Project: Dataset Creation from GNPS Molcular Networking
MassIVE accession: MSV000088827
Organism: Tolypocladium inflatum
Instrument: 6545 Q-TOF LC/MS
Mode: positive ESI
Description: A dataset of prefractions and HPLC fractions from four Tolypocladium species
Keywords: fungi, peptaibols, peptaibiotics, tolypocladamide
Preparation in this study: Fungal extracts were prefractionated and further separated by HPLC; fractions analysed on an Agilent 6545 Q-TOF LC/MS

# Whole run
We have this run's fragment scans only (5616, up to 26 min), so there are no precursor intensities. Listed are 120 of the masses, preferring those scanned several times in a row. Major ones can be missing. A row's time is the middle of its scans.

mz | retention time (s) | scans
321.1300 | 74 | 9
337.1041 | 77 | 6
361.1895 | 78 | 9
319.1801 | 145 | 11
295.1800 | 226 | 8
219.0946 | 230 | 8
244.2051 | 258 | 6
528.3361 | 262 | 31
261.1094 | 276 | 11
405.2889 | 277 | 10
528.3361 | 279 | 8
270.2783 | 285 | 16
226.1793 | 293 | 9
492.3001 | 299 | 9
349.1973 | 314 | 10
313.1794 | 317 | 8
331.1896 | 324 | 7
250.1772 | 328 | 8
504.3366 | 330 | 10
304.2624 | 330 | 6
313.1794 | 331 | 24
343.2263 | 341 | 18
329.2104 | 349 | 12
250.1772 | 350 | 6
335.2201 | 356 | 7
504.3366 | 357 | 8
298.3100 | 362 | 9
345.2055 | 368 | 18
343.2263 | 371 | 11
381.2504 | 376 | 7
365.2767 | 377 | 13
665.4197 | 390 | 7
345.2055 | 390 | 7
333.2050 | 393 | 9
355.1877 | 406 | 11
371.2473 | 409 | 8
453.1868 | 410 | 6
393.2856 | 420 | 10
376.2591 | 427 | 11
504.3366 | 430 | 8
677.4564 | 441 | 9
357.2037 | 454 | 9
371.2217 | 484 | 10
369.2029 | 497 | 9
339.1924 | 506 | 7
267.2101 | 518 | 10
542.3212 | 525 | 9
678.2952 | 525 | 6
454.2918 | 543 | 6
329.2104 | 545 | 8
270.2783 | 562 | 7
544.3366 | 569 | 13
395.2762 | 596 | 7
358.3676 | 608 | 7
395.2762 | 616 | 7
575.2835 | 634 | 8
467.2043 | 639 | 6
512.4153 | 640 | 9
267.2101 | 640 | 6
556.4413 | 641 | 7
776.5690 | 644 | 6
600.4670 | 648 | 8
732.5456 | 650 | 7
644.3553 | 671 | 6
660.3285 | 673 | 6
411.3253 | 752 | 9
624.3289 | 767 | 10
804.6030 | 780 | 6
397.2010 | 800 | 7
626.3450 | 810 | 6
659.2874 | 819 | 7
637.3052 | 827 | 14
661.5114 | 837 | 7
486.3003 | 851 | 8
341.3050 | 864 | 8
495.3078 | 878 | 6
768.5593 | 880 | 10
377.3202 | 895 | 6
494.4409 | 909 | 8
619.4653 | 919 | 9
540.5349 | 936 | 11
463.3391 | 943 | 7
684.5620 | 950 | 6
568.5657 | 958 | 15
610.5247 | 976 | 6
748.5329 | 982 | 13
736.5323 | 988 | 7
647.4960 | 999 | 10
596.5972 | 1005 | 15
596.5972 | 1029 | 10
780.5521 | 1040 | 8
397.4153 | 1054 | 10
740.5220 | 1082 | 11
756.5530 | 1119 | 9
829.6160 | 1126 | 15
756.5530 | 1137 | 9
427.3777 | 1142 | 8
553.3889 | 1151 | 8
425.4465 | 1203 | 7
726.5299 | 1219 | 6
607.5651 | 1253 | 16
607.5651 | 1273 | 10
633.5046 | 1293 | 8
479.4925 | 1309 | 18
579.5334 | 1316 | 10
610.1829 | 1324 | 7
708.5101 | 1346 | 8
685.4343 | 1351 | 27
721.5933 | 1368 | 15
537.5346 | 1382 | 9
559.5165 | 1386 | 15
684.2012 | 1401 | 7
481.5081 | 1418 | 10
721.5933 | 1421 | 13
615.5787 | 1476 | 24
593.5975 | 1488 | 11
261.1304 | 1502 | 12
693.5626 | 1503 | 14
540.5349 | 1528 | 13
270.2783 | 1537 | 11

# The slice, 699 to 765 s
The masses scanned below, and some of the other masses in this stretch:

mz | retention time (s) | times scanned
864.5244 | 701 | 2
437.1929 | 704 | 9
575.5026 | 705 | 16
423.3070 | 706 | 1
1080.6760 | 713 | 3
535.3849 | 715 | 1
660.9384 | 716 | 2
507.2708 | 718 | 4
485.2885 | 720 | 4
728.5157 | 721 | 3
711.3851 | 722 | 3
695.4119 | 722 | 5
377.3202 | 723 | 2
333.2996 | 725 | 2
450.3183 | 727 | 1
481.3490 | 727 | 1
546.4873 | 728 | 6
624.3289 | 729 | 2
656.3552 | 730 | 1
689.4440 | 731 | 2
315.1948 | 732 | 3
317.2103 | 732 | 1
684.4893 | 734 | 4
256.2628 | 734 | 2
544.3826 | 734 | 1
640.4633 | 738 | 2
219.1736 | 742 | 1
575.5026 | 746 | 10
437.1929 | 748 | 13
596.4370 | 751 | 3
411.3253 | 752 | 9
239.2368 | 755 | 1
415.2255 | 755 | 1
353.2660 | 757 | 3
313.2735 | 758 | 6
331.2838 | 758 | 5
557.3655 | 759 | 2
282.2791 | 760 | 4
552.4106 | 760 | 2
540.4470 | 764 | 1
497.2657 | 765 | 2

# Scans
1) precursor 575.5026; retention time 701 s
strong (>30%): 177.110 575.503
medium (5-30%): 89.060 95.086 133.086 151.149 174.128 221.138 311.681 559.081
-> The ion is C37H67O4+. A better scan would help confirm this.

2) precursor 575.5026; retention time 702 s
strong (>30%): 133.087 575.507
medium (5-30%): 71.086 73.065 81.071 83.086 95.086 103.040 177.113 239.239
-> Low-mass fragments fit 83.086 C6H11+, 73.065 C4H9O+, 71.086 C5H11+.

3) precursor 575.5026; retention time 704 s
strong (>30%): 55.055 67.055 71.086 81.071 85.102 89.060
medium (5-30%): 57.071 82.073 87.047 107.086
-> Tentative composition C37H67O4+.

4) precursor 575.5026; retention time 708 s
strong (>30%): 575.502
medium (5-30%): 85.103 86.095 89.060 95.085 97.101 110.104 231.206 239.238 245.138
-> Low-mass fragments fit 97.101 C7H13+, 95.085 C7H11+, 89.060 C4H9O2+.

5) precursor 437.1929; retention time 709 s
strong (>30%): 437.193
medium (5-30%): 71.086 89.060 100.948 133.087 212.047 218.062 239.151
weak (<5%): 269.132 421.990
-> Tentative composition C24H30NaO6+. Another ion of the same compound would help confirm this.

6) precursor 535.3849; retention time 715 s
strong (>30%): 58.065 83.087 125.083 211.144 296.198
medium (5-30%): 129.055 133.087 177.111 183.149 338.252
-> Low-mass fragments fit 58.065 C3H8N+.

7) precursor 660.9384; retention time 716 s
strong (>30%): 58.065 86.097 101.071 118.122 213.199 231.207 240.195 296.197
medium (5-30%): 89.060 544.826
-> Low-mass fragments fit 118.122 C6H16NO+, 101.071 C4H9N2O+, 89.060 C4H9O2+, 58.065 C3H8N+.

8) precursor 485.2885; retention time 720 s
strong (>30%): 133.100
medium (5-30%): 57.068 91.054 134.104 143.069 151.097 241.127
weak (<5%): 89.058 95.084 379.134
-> Low-mass fragments fit 151.097 C6H15O4+, 91.054 C7H7+.

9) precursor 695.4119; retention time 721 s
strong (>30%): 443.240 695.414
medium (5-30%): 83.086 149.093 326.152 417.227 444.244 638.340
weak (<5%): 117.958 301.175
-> Not annotated.

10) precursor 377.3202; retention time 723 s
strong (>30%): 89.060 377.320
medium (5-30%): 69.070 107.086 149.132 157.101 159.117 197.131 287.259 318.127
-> The ion is C28H41+. A better scan would help confirm this.

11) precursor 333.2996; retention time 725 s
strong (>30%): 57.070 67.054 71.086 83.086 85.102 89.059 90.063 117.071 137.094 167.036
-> Ion C19H41O4+, likely [M+H]+ of C19H40O4; structure open.

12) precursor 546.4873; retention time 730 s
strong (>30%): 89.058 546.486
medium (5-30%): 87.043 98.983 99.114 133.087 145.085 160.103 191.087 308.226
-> Tentative composition C35H64NO3+. A better scan would help confirm this.

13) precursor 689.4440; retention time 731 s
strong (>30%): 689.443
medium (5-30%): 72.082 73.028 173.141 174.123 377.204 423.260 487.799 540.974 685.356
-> Tentative composition C34H66NaO12+. Another ion of the same compound would help confirm this.

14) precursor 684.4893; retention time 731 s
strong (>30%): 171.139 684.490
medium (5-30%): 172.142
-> Ion C34H70NO12+, likely [M+NH4]+ of C34H66O12; structure open. A better scan would help confirm this.
Ranked candidates for C34H66O12 [M+NH4]+:
- CCCCC(CC)C(=O)OCCOCCOCCOCCOCCOCCOCCOCCOCCOC(=O)C(CC)CCCC: 35%
- CCCCCCCC(=O)OCCOCCOCCOCCOCCOCCOCCOCCOCCOC(=O)C(CC)CCCC: 6%
- CCCCCCCC(=O)OCCOCCOCCOCCOCCOCCOCCOCCOCCOC(=O)CCCCCCC: 3%
- other: 56%
Peaks:
- 171.139: C10H19O2+
- 684.490: precursor

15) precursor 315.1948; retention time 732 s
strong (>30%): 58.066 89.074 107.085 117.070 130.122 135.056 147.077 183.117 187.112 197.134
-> Tentative composition C20H27O3+. Some main peaks are unassigned, so the spectrum may be mixed.

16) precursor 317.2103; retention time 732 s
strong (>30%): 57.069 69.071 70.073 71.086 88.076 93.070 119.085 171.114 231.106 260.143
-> Tentative composition C20H29O3+.
Peaks:
- 57.069: C4H9+
- 71.086: C5H11+
- 93.070: C7H9+
- 119.085: C9H11+ (loss of C11H18O3)

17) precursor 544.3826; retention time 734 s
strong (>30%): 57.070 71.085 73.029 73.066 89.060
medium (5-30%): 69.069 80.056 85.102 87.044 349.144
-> Low-mass fragments fit 87.044 C4H7O2+, 71.085 C5H11+, 57.070 C4H9+.

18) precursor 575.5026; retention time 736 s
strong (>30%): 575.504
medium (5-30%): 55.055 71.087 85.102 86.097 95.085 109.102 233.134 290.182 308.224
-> Low-mass fragments fit 95.085 C7H11+, 86.097 C5H12N+.

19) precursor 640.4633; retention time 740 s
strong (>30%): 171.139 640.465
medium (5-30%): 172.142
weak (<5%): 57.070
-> Tentative composition C32H66NO11+. A better scan would help confirm this.

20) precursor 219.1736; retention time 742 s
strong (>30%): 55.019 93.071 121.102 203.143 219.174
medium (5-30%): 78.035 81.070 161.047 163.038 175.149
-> The ion is C15H23O+. A better scan would help confirm this.

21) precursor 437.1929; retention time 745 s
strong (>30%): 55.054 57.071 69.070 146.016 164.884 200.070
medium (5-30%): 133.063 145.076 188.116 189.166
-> Tentative composition C24H30NaO6+. Another ion of the same compound would help confirm this.
Peaks:
- 55.054: C4H7+
- 57.071: C4H9+
- 69.070: C5H9+
- 133.063: C7H10NaO+

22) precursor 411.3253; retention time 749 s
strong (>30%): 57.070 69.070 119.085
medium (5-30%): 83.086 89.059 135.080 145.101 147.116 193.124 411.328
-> Ion C28H43O2+, likely [M+H]+ of C28H42O2; structure open.
Peaks:
- 57.070: C4H9+
- 69.070: C5H9+
- 83.086: C6H11+
- 119.085: C9H11+
- 135.080: C9H11O+
- 145.101: C11H13+
- 147.116: C11H15+
- 411.328: precursor

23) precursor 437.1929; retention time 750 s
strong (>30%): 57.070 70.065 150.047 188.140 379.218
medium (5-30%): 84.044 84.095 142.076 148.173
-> Low-mass fragments fit 84.044 C4H6NO+, 57.070 C4H9+.

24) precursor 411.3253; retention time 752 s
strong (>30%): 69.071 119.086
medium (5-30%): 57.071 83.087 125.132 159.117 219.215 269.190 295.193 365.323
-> Ion C28H43O2+, likely [M+H]+ of C28H42O2; structure open.
Ranked candidates for C28H42O2 [M+H]+:
- 2,6-ditert-butyl-4-(3,5-ditert-butyl-4-hydroxyphenyl)phenol, CC(C)(C)c1cc(-c2cc(C(C)(C)C)c(O)c(C(C)(C)C)c2)cc(C(C)(C)C)c1O: 10%
- 2,4-ditert-butyl-6-(3,5-ditert-butyl-2-hydroxyphenyl)phenol, CC(C)(C)c1cc(-c2cc(C(C)(C)C)cc(C(C)(C)C)c2O)c(O)c(C(C)(C)C)c1: 3%
- other: 87%
Peaks:
- 69.071: C5H9+
- 119.086: C9H11+
- 125.132: C9H17+
- 159.117: C12H15+
- 269.190: C19H25O+ (loss of C9H18O)

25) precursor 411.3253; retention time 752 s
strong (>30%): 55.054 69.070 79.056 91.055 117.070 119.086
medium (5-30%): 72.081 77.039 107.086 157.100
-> Tentative composition C28H43O2+.
Peaks:
- 55.054: C4H7+
- 69.070: C5H9+
- 77.039: C6H5+
- 91.055: C7H7+
- 107.086: C8H11+
- 117.070: C9H9+
- 119.086: C9H11+

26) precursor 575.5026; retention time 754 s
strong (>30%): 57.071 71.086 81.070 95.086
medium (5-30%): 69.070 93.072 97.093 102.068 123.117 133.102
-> Tentative composition C37H67O4+.
Peaks:
- 69.070: C5H9+
- 71.086: C5H11+
- 81.070: C6H9+
- 95.086: C7H11+
- 123.117: C9H15+

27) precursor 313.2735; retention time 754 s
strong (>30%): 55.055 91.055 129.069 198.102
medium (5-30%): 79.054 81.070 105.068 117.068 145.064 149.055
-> Tentative composition C19H37O3+.

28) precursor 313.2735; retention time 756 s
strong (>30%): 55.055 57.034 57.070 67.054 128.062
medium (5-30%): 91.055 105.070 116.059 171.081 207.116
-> Low-mass fragments fit 105.070 C8H9+, 91.055 C7H7+, 67.054 C5H7+, 57.034 C3H5O+, 55.055 C4H7+.

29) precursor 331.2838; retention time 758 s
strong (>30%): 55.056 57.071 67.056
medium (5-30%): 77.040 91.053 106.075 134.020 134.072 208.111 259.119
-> Tentative composition C19H39O4+.

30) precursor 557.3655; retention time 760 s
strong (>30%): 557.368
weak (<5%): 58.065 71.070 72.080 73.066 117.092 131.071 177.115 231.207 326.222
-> Tentative composition C28H54NaO9+. Another ion of the same compound would help confirm this.

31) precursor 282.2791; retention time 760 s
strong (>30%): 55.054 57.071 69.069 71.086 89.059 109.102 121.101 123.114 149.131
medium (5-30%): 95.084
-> Tentative composition C18H36NO+.
Peaks:
- 55.054: C4H7+
- 57.071: C4H9+
- 69.069: C5H9+
- 71.086: C5H11+
- 109.102: C8H13+ (loss of C10H23NO)
- 121.101: C9H13+
- 149.131: C11H17+

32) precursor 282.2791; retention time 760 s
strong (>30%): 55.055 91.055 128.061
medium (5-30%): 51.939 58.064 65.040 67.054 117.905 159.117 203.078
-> The ion is C18H36NO+. A better scan would help confirm this.

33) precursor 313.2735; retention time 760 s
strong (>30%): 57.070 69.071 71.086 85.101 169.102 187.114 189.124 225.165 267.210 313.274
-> Tentative composition C19H37O3+. Some main peaks are unassigned, so the spectrum may be mixed.

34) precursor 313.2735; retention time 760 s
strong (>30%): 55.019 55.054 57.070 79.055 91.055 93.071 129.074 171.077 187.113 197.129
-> Tentative composition C19H37O3+. Some main peaks are unassigned, so the spectrum may be mixed.

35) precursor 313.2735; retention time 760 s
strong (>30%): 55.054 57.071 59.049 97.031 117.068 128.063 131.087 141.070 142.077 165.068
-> Tentative composition C19H37O3+.

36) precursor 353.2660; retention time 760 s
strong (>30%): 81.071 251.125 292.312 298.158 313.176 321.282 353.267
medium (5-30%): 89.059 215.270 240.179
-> The ion is C19H38NaO4+. Another ion of the same compound would help confirm this. Some main peaks are unassigned, so the spectrum may be mixed.

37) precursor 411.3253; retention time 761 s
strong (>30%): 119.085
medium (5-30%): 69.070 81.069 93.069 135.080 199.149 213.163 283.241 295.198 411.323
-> Tentative composition C28H43O2+.
Peaks:
- 69.070: C5H9+
- 81.069: C6H9+
- 93.069: C7H9+
- 119.085: C9H11+
- 135.080: C9H11O+
- 213.163: C16H21+ (loss of C12H22O2)
- 283.241: C21H31+ (loss of C7H12O2)
- 411.323: precursor

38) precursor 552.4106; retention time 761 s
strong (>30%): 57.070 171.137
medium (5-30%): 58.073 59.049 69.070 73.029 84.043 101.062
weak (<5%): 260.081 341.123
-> Low-mass fragments fit 69.070 C5H9+, 59.049 C3H7O+, 57.070 C4H9+.

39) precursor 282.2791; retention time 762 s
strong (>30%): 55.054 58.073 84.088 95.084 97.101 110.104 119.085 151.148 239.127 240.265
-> The ion is C18H36NO+. A better scan would help confirm this. Some main peaks are unassigned, so the spectrum may be mixed.

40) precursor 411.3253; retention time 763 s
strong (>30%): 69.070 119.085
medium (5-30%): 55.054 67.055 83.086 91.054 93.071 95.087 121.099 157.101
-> Ion C28H43O2+, likely [M+H]+ of C28H42O2; structure open.
Peaks:
- 55.054: C4H7+
- 67.055: C5H7+
- 69.070: C5H9+
- 83.086: C6H11+
- 91.054: C7H7+
- 119.085: C9H11+
- 157.101: C12H13+

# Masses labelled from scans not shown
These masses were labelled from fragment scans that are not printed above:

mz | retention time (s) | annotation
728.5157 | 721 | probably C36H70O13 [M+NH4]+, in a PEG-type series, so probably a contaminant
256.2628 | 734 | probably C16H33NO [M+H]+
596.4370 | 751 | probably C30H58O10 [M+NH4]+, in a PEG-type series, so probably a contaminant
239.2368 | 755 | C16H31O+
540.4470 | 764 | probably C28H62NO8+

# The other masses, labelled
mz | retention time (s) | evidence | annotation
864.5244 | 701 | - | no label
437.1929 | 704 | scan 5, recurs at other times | tentatively C24H30NaO6+ (perhaps background, or a peak's tail)
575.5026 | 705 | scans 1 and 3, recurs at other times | probably C37H67O4+ (perhaps background, or a peak's tail)
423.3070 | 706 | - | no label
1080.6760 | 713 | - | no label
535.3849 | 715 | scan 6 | no label
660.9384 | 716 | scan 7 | no label
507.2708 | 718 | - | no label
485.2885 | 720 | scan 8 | no label
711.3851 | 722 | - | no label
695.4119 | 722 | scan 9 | no label
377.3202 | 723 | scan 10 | probably C28H41+
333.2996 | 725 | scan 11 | probably C19H40O4 [M+H]+
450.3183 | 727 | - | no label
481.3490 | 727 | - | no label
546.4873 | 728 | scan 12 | tentatively C35H64NO3+
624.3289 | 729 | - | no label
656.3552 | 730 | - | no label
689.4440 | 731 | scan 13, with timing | probably [M+Na]+ of the molecule that gives 684.4893 (C34H66O12), in a PEG-type series, so probably a contaminant
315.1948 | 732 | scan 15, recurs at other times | tentatively C20H27O3+ (the spectrum may be mixed) (perhaps background, or a peak's tail)
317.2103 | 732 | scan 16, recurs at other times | tentatively C20H29O3+ (perhaps background, or a peak's tail)
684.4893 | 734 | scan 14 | probably C34H66O12 [M+NH4]+, in a PEG-type series, so probably a contaminant
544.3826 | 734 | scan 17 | no label
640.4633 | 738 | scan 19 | tentatively C32H66NO11+, in a PEG-type series, so probably a contaminant
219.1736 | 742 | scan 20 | probably C15H23O+
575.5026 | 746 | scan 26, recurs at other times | tentatively C37H67O4+ (perhaps background, or a peak's tail)
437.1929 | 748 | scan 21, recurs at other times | tentatively C24H30NaO6+ (perhaps background, or a peak's tail)
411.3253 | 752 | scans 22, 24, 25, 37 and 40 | probably C28H42O2 [M+H]+
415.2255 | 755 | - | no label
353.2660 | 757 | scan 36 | probably C19H38NaO4+ (the spectrum may be mixed)
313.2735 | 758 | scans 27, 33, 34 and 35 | tentatively C19H37O3+
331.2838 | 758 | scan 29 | tentatively C19H39O4+
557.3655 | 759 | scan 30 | tentatively C28H54NaO9+
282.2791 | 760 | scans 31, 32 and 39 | tentatively C18H36NO+
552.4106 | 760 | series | likely an ethoxylated polymer, in a series 44.026 Da apart in neutral mass
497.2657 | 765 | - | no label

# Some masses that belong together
- At 734 s, 2 masses probably come from one molecule, C34H66O12, in a PEG-type series, so probably a contaminant: 684.4893 [M+NH4]+ and 689.4440 [M+Na]+.